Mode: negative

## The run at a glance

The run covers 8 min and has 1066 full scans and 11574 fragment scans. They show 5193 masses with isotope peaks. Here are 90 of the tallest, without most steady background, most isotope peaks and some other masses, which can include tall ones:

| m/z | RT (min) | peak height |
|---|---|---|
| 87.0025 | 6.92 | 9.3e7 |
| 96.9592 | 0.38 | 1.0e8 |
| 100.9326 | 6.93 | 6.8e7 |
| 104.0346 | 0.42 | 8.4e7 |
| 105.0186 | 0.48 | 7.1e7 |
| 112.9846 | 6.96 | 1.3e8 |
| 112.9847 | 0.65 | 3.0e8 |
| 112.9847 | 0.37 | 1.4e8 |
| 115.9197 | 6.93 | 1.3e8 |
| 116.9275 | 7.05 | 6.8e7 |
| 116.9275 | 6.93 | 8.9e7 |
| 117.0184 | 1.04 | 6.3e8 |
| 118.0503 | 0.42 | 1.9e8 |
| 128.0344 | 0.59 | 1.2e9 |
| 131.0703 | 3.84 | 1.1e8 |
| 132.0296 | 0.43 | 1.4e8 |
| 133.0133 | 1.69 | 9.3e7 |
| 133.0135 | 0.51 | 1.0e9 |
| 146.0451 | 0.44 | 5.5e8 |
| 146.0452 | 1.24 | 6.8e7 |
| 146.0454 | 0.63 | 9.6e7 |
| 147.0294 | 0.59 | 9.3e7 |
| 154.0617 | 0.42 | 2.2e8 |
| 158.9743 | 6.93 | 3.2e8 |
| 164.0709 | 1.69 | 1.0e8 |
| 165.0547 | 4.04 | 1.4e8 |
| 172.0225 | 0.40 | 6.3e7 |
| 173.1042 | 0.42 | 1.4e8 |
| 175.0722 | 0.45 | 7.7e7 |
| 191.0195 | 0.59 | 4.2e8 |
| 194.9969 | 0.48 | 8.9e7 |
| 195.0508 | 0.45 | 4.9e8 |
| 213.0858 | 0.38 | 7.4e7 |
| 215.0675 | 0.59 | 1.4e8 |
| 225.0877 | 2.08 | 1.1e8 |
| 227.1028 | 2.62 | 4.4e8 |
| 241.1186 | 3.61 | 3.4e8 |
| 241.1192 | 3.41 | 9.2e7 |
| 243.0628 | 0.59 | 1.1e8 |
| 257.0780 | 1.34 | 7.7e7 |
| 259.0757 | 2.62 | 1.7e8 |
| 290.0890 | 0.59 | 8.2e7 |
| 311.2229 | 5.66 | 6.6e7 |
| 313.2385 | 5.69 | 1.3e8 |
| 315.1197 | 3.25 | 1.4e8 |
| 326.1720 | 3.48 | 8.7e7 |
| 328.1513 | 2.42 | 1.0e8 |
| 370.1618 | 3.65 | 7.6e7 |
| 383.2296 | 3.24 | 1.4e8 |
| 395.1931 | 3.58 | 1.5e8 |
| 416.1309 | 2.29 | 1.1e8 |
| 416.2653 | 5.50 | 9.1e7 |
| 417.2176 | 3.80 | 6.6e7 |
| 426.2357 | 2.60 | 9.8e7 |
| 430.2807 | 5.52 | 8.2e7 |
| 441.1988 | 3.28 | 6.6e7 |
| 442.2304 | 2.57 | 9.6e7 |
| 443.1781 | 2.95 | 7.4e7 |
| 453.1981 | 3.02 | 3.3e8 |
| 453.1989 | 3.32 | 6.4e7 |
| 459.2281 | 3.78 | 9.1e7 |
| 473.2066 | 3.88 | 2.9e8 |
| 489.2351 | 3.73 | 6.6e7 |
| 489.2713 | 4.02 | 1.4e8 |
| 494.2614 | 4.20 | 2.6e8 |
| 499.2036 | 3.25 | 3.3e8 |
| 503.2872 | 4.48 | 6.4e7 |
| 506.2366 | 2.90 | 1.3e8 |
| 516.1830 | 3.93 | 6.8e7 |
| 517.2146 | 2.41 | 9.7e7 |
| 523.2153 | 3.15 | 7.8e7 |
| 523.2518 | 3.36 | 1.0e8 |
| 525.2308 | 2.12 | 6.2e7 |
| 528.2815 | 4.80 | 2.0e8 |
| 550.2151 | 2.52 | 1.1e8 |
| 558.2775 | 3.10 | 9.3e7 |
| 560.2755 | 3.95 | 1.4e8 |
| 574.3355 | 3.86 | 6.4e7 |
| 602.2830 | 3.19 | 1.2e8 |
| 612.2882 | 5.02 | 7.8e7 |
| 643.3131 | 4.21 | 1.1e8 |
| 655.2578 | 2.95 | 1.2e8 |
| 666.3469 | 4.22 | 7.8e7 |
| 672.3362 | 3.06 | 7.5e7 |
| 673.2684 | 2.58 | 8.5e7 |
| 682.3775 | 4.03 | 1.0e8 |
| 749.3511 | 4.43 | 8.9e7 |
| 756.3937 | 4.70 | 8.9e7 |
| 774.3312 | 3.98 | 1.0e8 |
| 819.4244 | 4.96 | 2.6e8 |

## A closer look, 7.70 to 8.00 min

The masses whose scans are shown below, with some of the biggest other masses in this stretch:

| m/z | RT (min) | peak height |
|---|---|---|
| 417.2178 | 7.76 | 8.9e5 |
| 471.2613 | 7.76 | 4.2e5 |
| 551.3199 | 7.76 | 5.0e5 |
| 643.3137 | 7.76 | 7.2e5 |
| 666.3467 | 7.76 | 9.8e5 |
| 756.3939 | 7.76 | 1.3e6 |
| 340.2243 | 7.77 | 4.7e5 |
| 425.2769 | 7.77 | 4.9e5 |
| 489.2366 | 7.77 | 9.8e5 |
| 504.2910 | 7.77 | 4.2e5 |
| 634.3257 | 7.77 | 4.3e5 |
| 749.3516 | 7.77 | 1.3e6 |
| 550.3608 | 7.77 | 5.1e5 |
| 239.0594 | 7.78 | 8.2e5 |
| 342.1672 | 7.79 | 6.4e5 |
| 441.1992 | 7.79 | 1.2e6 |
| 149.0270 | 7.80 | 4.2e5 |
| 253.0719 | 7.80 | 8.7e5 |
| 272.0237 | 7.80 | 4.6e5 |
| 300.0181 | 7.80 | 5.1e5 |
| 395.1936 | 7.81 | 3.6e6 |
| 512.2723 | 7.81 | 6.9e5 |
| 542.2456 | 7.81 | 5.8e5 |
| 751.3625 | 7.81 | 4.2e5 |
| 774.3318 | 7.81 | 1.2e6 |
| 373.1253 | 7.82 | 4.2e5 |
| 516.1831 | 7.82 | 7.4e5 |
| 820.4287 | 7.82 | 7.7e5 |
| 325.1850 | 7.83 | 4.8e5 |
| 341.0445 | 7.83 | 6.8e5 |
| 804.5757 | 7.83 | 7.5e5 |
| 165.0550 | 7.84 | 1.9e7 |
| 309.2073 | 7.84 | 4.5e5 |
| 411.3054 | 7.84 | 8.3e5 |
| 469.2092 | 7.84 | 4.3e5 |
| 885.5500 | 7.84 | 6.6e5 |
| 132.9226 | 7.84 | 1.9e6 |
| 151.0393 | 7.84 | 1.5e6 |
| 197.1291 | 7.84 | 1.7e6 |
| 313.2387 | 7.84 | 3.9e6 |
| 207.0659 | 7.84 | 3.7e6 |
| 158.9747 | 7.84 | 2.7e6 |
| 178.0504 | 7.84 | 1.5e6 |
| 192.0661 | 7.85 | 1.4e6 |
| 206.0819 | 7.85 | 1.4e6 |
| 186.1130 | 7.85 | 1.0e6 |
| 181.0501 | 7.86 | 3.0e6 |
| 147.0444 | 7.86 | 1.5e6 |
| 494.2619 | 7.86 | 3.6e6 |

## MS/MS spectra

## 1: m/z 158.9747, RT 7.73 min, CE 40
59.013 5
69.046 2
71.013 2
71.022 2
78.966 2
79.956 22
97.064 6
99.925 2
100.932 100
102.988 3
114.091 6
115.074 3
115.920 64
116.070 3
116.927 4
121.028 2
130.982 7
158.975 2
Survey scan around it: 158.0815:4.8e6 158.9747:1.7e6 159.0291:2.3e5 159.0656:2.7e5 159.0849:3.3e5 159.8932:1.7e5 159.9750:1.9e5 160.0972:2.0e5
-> Likely inorganic or metal-containing ion.

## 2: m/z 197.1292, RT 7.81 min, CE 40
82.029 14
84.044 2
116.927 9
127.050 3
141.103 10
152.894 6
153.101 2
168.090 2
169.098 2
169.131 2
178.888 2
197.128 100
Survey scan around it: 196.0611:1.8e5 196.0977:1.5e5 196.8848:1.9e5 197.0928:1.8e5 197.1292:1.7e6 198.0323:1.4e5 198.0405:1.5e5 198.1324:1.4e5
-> The ion is C10H17N2O2-. Likely class: Carboxylic acids and derivatives. Possibly formed in the source.
Annotated peaks:
  197.128: precursor
  169.098: C8H13N2O2- (loss of C2H4)
  141.103: C7H13N2O- (loss of C3H4O)
  127.050: C5H7N2O2- (loss of C5H10)
  84.044: C4H6NO- (loss of C6H11NO)
  82.029: C4H4NO- (loss of C6H13NO)

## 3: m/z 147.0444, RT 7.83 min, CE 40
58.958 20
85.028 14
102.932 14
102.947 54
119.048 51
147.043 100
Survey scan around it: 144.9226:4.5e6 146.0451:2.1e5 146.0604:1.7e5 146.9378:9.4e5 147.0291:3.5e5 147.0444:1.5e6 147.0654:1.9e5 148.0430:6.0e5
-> Best ion formula, uncertain: C9H7O2-. Possibly formed in the source. The spectrum may be mixed.

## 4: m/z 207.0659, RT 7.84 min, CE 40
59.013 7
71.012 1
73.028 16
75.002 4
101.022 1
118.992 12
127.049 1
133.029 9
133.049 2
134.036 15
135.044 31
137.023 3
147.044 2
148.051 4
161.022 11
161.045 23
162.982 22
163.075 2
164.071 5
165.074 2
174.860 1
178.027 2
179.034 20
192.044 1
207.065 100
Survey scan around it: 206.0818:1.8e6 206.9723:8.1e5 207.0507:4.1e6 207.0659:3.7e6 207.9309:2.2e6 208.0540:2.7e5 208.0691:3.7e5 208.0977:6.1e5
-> The ion is C11H11O4-. Likely class: Cinnamic acids and derivatives.
Annotated peaks:
  207.065: precursor
  179.034: C9H7O4- (loss of C2H4)
  163.075: C10H11O2- (loss of CO2)
  161.022: C9H5O3- (loss of C2H6O)
  147.044: C9H7O2- (loss of C2H4O2)
  137.023: C7H5O3- (loss of C4H6O)
  135.044: C8H7O2- (loss of C3H4O2)
  133.029: C8H5O2- (loss of C3H6O2)
  73.028: C3H5O2- (loss of C8H6O2)
  71.012: C3H3O2- (loss of C8H8O2)
  59.013: C2H3O2- (loss of C9H8O2)

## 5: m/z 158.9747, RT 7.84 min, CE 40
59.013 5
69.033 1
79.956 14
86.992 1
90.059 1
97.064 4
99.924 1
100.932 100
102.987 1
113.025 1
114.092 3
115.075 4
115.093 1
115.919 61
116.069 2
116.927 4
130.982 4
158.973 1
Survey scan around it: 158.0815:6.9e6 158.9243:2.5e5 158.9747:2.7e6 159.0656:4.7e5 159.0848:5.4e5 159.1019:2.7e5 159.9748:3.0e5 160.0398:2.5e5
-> Likely inorganic or metal-containing ion.

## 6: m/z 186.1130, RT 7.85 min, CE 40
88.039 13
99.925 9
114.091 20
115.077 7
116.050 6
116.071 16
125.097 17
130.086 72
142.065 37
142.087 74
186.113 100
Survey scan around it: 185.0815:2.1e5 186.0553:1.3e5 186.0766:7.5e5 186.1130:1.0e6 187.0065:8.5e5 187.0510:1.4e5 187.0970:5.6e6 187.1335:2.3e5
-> Best ion formula, uncertain: C9H16NO3-. The call may need more than this one scan.
Annotated peaks:
  186.113: precursor
  142.087: C7H12NO2- (loss of C2H4O)
  130.086: C6H12NO2- (loss of C3H4O)
  125.097: C8H13O- (loss of CH3NO2)
  116.071: C5H10NO2- (loss of C4H6O)
  116.050: C8H6N-
  115.077: C6H11O2- (loss of C3H5NO)
  114.091: C6H12NO- (loss of C3H4O2)
  88.039: C3H6NO2- (loss of C6H10O)
Possible structures for C9H17NO3 [M-H]- (probability):
  7% CC(CC=O)NC(C(=O)O)C(C)C (in silico)
  6% 2-[(3-hydroxycyclobutyl)amino]-3-methylbutanoic acid, CC(C)C(NC1CC(O)C1)C(=O)O
  87% none of these

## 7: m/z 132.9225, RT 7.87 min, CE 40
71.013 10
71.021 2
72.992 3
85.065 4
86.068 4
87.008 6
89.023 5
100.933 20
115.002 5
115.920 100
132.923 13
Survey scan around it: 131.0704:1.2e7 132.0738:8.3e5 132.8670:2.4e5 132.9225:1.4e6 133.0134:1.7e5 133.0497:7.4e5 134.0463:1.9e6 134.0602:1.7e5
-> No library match. No confident formula. The spectrum may be mixed.

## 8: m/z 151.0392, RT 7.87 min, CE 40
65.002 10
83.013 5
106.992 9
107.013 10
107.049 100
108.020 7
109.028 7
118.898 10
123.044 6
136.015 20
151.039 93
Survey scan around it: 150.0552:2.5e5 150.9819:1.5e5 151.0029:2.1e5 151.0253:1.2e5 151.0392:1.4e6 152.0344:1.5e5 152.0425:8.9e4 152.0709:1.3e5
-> The ion is C8H7O3-. Possibly formed in the source.
Annotated peaks:
  151.039: precursor
  123.044: C7H7O2- (loss of CO)
  109.028: C6H5O2- (loss of C2H2O)
  107.049: C7H7O- (loss of CO2)
  83.013: C4H3O2- (loss of C4H4O)
  65.002: C4HO- (loss of C4H6O2)

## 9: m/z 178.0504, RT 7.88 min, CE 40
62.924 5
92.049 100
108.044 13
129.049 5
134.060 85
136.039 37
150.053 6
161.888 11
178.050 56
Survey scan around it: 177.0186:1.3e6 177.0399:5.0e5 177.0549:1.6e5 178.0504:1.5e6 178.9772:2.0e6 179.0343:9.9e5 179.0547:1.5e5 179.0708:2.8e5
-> Ion C9H8NO3-, likely [M-H]- of C9H9NO3; structure open.
Annotated peaks:
  178.050: precursor
  136.039: C7H6NO2- (loss of C2H2O)
  134.060: C8H8NO- (loss of CO2)
  108.044: C6H6NO- (loss of C3H2O2)
  92.049: C6H6N- (loss of C3H2O3)
Possible structures for C9H9NO3 [M-H]- (probability):
  28% N-Acetylanthranilic acid, CC(=O)Nc1ccccc1C(=O)O
  19% 4-Acetamidobenzoic acid, CC(=O)Nc1ccc(C(=O)O)cc1
  53% none of these

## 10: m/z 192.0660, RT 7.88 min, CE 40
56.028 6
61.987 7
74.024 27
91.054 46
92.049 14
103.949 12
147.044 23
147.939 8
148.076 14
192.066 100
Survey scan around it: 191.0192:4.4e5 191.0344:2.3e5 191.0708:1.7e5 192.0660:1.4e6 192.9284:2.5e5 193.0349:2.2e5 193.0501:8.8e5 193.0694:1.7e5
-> The ion is C10H10NO3-.
Annotated peaks:
  192.066: precursor
  148.076: C9H10NO- (loss of CO2)
  147.044: C9H7O2- (loss of CH3NO)
  92.049: C6H6N- (loss of C4H4O3)
  91.054: C7H7- (loss of C3H3NO3)
  74.024: C2H4NO2- (loss of C8H6O)

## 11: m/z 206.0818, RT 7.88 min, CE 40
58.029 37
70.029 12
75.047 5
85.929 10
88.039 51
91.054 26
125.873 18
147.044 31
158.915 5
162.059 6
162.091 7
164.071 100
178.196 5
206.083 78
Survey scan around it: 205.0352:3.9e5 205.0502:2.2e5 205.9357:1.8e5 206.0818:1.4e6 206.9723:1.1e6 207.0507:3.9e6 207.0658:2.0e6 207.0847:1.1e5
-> Tentative: N-acetylphenylalanine (C11H13NO3, [M-H]-), CC(=O)NC(Cc1ccccc1)C(=O)O, or a close isomer.
Annotated peaks:
  164.071: C9H10NO2- (loss of C2H2O)
  162.091: C10H12NO- (loss of CO2)
  147.044: C9H7O2- (loss of C2H5NO)
  91.054: C7H7- (loss of C4H5NO3)
  70.029: C3H4NO- (loss of C8H8O2)
  58.029: C2H4NO- (loss of C9H8O2)

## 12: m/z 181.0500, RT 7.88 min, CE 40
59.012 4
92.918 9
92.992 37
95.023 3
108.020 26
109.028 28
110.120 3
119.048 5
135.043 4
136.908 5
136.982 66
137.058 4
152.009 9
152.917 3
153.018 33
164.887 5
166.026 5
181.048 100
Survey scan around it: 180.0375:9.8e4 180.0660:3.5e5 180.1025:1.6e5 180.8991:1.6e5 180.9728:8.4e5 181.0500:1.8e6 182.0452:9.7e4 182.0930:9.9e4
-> The ion is C9H9O4-.

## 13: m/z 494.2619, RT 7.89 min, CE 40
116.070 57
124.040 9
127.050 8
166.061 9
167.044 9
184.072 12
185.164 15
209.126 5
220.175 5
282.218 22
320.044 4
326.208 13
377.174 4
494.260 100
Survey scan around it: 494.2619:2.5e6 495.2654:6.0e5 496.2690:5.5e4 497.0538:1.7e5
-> Ion C23H36N5O7-, likely [M-H]- of C23H37N5O7; structure open. Likely class: Polypeptides.
Annotated peaks:
  494.260: precursor
  220.175: C8H22N5O2-
  185.164: C10H21N2O-
  167.044: C7H7N2O3-
  166.061: C7H8N3O2-
  127.050: C5H7N2O2-
  124.040: C6H6NO2-
  116.070: C5H10NO2-

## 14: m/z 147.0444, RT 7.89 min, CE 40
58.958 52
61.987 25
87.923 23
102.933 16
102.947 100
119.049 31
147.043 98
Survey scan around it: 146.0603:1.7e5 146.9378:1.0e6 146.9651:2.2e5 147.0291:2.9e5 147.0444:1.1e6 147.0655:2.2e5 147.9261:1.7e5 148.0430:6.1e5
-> Best ion formula, uncertain: C9H7O2-. Possibly formed in the source. Some main peaks are unassigned, so the spectrum may be mixed. The spectrum may be mixed.

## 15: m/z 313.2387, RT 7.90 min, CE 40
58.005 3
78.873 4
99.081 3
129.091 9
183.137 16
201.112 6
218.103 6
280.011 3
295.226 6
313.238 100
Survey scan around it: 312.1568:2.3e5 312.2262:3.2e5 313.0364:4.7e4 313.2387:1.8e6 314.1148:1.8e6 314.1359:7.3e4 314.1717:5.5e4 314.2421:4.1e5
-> Tentatively the lipid FA 18:1;O2 (C18H34O4, [M-H]-).
Annotated peaks:
  313.238: precursor
  295.226: C18H31O3- (loss of H2O)
  201.112: C10H17O4- (loss of C8H16)
  183.137: C11H19O2- (loss of C7H14O2)
  129.091: C7H13O2- (loss of C11H20O2)
  99.081: C6H11O-

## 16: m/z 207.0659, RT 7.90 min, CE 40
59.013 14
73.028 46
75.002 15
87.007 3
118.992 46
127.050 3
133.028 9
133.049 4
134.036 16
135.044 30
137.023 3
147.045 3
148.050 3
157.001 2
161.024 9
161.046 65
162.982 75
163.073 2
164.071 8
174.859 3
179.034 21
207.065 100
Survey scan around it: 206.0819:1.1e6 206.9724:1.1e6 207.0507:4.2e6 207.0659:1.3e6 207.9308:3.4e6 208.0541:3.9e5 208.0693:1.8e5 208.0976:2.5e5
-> The ion is C11H11O4-. The spectrum may be mixed.

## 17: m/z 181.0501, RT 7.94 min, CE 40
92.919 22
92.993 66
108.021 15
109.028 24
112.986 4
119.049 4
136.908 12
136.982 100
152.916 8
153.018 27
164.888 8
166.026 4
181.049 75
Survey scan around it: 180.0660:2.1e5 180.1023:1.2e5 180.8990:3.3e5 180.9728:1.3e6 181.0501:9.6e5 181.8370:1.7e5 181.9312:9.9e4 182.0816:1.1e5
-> The ion is C9H9O4-. Some main peaks are unassigned, so the spectrum may be mixed. The spectrum may be mixed.

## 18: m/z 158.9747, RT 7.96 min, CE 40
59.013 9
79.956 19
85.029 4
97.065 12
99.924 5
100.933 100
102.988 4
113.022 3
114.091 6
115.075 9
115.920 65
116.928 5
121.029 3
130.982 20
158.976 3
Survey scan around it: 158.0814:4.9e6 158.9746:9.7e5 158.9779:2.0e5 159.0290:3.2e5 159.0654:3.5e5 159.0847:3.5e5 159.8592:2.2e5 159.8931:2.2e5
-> Likely inorganic or metal-containing ion. The spectrum may be mixed.

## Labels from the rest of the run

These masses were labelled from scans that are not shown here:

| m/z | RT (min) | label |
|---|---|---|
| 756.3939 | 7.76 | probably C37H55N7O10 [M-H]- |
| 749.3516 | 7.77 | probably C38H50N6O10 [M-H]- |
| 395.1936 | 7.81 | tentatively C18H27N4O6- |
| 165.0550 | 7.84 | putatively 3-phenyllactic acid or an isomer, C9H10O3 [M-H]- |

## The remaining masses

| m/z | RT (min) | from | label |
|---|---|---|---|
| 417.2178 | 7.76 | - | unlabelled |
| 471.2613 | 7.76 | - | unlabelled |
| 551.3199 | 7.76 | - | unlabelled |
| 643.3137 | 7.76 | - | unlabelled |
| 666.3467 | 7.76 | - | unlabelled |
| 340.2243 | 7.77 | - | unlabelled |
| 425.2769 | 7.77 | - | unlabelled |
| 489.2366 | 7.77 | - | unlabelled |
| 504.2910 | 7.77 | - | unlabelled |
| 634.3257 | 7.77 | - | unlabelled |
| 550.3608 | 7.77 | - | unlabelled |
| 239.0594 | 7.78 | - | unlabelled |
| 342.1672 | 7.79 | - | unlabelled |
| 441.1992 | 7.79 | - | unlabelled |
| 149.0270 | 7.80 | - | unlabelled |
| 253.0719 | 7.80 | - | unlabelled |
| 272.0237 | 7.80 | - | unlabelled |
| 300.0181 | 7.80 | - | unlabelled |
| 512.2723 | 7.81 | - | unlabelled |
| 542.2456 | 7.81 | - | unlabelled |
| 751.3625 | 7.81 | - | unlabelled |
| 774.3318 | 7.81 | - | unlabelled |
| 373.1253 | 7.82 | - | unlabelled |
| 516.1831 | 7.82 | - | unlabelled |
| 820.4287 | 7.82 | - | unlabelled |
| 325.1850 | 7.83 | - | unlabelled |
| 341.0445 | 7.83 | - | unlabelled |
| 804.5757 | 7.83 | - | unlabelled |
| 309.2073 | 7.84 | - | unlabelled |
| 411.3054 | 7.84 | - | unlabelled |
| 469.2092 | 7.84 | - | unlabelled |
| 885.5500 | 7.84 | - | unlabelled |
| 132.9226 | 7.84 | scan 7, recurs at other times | unlabelled (perhaps background, or a peak's tail) |
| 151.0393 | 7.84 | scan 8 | C8H7O3- |
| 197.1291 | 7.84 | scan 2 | C10H17N2O2- |
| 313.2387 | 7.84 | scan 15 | tentatively FA 18:1;O2, C18H34O4 [M-H]- |
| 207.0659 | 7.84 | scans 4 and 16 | C11H11O4- |
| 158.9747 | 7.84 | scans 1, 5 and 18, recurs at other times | probably an inorganic or metal-containing ion (perhaps background, or a peak's tail) |
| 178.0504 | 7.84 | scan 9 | probably C9H9NO3 [M-H]- |
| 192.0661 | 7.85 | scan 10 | C10H10NO3- |
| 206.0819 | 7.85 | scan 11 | tentatively N-acetylphenylalanine or an isomer, C11H13NO3 [M-H]- |
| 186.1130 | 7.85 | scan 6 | tentatively C9H16NO3- |
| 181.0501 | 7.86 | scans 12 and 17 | probably C9H9O4- |
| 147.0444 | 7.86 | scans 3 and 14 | tentatively C9H7O2- (the spectrum may be mixed) |
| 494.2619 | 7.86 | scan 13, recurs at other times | probably C23H37N5O7 [M-H]- (perhaps background, or a peak's tail) |